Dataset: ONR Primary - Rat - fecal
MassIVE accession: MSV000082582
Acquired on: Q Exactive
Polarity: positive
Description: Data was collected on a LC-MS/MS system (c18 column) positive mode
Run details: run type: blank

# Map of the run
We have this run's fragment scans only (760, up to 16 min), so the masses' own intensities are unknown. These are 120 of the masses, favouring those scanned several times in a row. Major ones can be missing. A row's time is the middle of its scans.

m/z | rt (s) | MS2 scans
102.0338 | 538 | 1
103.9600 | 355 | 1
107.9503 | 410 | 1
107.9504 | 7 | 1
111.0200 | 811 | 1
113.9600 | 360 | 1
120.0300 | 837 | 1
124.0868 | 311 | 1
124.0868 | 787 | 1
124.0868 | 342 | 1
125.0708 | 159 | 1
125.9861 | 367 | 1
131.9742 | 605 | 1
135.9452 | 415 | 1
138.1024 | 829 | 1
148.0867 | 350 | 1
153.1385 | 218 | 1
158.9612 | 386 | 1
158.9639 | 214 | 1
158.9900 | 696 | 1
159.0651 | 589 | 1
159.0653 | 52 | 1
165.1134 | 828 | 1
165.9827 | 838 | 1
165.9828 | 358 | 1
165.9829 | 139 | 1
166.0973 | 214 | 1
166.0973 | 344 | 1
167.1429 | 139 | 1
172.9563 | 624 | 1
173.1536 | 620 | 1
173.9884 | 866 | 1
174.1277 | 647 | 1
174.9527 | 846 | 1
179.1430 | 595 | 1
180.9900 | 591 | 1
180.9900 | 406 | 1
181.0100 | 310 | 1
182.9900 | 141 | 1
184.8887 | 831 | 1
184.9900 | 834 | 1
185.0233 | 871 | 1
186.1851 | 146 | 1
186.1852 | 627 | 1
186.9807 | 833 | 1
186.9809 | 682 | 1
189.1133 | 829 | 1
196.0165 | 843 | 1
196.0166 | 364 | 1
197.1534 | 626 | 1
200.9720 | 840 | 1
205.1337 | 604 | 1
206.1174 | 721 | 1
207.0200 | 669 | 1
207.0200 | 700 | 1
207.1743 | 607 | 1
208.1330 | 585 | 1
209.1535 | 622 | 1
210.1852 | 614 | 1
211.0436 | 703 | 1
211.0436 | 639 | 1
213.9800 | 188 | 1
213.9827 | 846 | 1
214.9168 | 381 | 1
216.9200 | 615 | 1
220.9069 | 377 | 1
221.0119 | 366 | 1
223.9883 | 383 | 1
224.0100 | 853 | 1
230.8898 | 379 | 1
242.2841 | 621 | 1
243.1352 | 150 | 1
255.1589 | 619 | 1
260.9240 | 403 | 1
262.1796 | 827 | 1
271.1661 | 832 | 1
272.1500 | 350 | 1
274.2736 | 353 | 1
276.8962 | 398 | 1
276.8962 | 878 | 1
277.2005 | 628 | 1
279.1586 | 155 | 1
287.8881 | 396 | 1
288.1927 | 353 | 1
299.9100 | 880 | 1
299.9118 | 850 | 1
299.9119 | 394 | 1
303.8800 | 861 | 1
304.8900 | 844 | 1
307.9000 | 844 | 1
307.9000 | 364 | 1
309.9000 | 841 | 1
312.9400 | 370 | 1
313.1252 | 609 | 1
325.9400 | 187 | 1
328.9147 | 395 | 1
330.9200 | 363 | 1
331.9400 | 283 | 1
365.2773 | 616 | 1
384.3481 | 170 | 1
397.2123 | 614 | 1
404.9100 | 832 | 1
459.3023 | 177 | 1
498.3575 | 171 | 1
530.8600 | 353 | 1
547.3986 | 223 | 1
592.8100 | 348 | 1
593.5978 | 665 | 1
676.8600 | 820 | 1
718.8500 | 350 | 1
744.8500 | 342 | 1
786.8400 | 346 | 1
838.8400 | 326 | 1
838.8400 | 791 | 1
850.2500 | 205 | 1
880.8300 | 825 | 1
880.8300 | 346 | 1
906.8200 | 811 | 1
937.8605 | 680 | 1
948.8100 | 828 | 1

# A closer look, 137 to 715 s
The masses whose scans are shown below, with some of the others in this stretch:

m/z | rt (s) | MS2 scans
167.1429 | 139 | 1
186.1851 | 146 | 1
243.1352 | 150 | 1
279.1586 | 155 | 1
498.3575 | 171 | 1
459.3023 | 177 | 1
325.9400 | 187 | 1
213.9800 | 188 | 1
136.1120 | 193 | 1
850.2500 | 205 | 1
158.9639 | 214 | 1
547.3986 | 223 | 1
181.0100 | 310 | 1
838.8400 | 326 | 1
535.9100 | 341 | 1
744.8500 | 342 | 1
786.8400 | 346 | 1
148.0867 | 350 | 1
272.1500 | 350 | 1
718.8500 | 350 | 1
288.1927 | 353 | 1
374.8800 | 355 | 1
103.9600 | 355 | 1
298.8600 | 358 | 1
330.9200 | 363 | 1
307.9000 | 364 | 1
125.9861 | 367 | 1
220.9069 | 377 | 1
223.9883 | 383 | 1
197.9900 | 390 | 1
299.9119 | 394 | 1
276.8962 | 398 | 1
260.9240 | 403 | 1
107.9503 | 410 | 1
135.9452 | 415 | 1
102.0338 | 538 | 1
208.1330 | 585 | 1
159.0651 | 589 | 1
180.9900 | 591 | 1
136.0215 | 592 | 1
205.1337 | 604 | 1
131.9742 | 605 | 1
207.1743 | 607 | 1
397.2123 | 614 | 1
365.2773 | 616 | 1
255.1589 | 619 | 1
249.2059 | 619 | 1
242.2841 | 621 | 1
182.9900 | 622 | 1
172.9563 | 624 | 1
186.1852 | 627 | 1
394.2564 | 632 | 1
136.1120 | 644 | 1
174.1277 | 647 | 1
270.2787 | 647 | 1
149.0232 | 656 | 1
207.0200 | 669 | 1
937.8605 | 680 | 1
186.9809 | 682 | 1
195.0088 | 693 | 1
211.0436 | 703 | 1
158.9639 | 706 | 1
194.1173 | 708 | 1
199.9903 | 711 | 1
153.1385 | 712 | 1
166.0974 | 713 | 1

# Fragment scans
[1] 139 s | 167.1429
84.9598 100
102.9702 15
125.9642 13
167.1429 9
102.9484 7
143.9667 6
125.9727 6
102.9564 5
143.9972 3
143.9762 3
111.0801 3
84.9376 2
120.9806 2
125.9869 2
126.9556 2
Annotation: Reads as inorganic or metal-containing ion. Estimated probability 0.80.

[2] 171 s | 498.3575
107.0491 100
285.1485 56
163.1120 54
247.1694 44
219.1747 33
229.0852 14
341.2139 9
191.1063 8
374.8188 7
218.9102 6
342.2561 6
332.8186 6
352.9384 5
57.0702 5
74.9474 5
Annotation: Ion C31H48NO4+, likely [M+NH4]+ of C31H44O4; structure open. Estimated probability 0.88.
Peak formulas, by exact mass: 57.0702 C4H9+; 107.0491 C7H7O+; 163.1120 C11H15O+; 191.1063 C12H15O2+; 219.1747 C15H23O+; 229.0852 C14H13O3+; 247.1694 C16H23O2+; 285.1485 C18H21O3+

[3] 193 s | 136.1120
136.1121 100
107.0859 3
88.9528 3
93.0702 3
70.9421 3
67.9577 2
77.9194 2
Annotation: The ion is C9H14N+.

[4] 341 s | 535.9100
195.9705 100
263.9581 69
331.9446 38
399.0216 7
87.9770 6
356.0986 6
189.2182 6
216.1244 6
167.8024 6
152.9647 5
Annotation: Reads as inorganic or metal-containing ion. Estimated probability 0.80.

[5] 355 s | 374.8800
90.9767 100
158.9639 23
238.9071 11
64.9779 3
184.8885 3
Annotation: Reads as inorganic or metal-containing ion. Estimated probability 0.80.

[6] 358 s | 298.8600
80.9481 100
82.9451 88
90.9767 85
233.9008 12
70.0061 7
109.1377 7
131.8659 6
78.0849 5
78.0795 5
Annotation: Reads as inorganic or metal-containing ion. Estimated probability 0.80.

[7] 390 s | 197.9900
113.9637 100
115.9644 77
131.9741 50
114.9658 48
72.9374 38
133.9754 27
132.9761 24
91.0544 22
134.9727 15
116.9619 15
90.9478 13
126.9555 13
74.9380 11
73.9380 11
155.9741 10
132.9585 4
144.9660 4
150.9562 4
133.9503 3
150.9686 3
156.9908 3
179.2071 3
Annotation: Reads as inorganic or metal-containing ion. Estimated probability 0.80.

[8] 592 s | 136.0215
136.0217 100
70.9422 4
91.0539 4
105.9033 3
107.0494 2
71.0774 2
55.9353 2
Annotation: Tentative composition C7H6NS+.

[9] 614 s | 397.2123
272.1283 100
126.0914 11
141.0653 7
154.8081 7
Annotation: Ion C23H29N2O4+, likely [M+H]+ of C23H28N2O4; structure open. Estimated probability 0.78.
Peak formulas, by exact mass: 126.0914 C7H12NO+; 141.0653 C6H9N2O2+; 272.1283 C16H18NO3+

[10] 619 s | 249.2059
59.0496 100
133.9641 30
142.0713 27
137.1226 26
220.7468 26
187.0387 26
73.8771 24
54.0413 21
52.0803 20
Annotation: The ion is C13H29O4+. This scan alone may not settle the call.

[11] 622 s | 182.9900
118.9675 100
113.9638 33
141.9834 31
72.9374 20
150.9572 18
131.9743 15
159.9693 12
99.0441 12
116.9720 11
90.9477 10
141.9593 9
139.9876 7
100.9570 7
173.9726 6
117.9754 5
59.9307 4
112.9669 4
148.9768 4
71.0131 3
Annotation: Reads as inorganic or metal-containing ion. Estimated probability 0.80.

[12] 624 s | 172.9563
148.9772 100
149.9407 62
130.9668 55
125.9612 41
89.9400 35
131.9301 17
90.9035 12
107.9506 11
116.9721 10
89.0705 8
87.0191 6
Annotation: Reads as inorganic or metal-containing ion. Estimated probability 0.80.

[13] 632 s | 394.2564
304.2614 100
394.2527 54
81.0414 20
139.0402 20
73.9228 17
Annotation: Tentative composition C20H37NNaO5+. Estimated probability 0.59.
Peak formulas, by exact mass: 304.2614 C18H35NNaO+ loss of C2H2O4; 394.2527 C20H37NNaO5+ precursor

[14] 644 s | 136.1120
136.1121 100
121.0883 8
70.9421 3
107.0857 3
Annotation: The ion is C9H14N+. Estimated probability 1.00.
Peak formulas, by exact mass: 107.0857 C8H11+ loss of CH3N; 121.0883 C8H11N+•; 136.1121 C9H14N+ precursor

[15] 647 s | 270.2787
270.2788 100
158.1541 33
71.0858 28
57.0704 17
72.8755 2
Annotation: Ion C17H36NO+, likely [M+H]+ of C17H35NO; structure open. Estimated probability 0.97.
Peak formulas, by exact mass: 57.0704 C4H9+; 71.0858 C5H11+; 158.1541 C9H20NO+; 270.2788 C17H36NO+ precursor
Structure candidates for C17H35NO [M+H]+, most likely first: N,N-bis(2-ethylhexyl)formamide, CCCCC(CC)CN(C=O)CC(CC)CCCC 0.15; N,N-dioctylformamide, CCCCCCCCN(C=O)CCCCCCCC 0.06; N-octylnonanamide, CCCCCCCCNC(=O)CCCCCCCC 0.04; other 0.75

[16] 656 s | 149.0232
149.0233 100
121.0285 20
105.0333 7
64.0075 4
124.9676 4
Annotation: The ion is C8H5O3+. Estimated probability 0.99.
Peak formulas, by exact mass: 105.0333 C7H5O+ loss of CO2; 121.0285 C7H5O2+ loss of CO; 149.0233 C8H5O3+ precursor

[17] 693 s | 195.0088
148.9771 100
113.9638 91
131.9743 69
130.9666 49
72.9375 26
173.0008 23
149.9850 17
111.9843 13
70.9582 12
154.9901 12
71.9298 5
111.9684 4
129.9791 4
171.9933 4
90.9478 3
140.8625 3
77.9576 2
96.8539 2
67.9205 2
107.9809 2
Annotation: Reads as inorganic or metal-containing ion. Estimated probability 0.80.

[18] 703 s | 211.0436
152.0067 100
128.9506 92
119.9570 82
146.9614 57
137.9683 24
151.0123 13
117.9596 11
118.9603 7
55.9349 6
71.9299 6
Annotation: Reads as inorganic or metal-containing ion. Estimated probability 0.80.

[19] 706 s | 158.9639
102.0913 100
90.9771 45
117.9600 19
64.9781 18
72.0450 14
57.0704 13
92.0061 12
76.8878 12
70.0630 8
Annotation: Reads as salt cluster ion. This scan alone may not settle the call. Estimated probability 0.78.

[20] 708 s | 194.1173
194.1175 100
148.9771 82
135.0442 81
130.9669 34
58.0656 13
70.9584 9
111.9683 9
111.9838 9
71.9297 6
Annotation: Tentative composition C11H16NO2+.

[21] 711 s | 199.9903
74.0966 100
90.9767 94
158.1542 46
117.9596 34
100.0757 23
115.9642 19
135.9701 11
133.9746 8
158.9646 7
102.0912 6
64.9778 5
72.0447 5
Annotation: Reads as inorganic or metal-containing ion. Estimated probability 0.80.

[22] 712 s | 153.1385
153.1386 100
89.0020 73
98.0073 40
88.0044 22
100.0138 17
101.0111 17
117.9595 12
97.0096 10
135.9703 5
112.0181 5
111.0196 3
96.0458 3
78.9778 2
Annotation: Tentative composition C9H17N2+. This ion alone may not settle the call. Much of the strong signal is not assigned to this ion.

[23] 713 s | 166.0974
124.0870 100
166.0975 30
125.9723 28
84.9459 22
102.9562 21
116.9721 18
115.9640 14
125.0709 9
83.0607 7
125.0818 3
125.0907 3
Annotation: Ion C8H12N3O+, likely [M+H]+ of C8H11N3O; structure open.

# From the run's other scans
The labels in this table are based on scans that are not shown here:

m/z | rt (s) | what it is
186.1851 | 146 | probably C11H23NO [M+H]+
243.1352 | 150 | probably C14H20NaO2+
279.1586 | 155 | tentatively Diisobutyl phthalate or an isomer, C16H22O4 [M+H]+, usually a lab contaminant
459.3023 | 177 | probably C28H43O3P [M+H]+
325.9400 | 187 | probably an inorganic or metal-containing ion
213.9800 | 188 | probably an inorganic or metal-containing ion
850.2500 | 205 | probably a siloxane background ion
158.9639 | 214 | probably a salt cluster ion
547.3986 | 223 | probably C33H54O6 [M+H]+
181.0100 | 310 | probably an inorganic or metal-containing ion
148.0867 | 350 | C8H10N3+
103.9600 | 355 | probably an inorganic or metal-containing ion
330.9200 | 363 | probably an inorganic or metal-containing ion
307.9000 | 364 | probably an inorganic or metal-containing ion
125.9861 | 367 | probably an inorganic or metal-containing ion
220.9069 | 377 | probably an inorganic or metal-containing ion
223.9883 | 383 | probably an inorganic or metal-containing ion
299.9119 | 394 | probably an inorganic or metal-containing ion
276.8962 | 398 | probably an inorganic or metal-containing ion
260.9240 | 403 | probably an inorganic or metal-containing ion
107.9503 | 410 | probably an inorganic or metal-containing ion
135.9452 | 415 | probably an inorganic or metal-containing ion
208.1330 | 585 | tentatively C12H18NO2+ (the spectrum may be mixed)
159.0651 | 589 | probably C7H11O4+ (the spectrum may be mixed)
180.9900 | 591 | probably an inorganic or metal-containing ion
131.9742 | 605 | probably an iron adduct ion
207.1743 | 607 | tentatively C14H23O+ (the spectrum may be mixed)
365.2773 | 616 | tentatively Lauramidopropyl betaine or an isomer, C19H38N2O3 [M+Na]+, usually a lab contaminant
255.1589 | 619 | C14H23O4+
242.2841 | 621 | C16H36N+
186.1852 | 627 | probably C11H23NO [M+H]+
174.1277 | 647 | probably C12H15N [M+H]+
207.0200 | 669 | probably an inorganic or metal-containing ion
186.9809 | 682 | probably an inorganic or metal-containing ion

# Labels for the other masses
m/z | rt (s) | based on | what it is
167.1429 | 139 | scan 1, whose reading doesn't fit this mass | not assigned
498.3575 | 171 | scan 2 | probably C31H44O4 [M+NH4]+
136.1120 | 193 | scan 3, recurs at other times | probably C9H14N+ (perhaps background, or a peak's tail)
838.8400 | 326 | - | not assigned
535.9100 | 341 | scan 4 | probably an inorganic or metal-containing ion
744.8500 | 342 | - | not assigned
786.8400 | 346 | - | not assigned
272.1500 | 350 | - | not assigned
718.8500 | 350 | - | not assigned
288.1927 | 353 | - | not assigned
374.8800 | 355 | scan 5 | probably an inorganic or metal-containing ion
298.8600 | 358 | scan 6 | probably an inorganic or metal-containing ion
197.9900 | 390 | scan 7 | probably an inorganic or metal-containing ion
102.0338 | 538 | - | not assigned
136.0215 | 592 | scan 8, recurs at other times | tentatively C7H6NS+ (perhaps background, or a peak's tail)
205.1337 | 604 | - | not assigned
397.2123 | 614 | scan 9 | probably C23H28N2O4 [M+H]+
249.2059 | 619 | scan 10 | probably C13H29O4+
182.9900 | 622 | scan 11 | probably an inorganic or metal-containing ion
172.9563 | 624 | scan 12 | probably an inorganic or metal-containing ion
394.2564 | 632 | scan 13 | tentatively C20H37NNaO5+
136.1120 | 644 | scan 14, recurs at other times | C9H14N+ (perhaps background, or a peak's tail)
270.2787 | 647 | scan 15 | probably C17H35NO [M+H]+
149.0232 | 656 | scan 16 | C8H5O3+
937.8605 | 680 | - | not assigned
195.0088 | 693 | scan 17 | probably an inorganic or metal-containing ion
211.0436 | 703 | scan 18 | probably an inorganic or metal-containing ion
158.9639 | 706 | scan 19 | probably a salt cluster ion
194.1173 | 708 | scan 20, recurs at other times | tentatively C11H16NO2+ (perhaps background, or a peak's tail)
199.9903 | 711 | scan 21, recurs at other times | probably an inorganic or metal-containing ion (perhaps background, or a peak's tail)
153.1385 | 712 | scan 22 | tentatively C9H17N2+ (the spectrum may be mixed)
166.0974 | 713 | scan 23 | probably C8H11N3O [M+H]+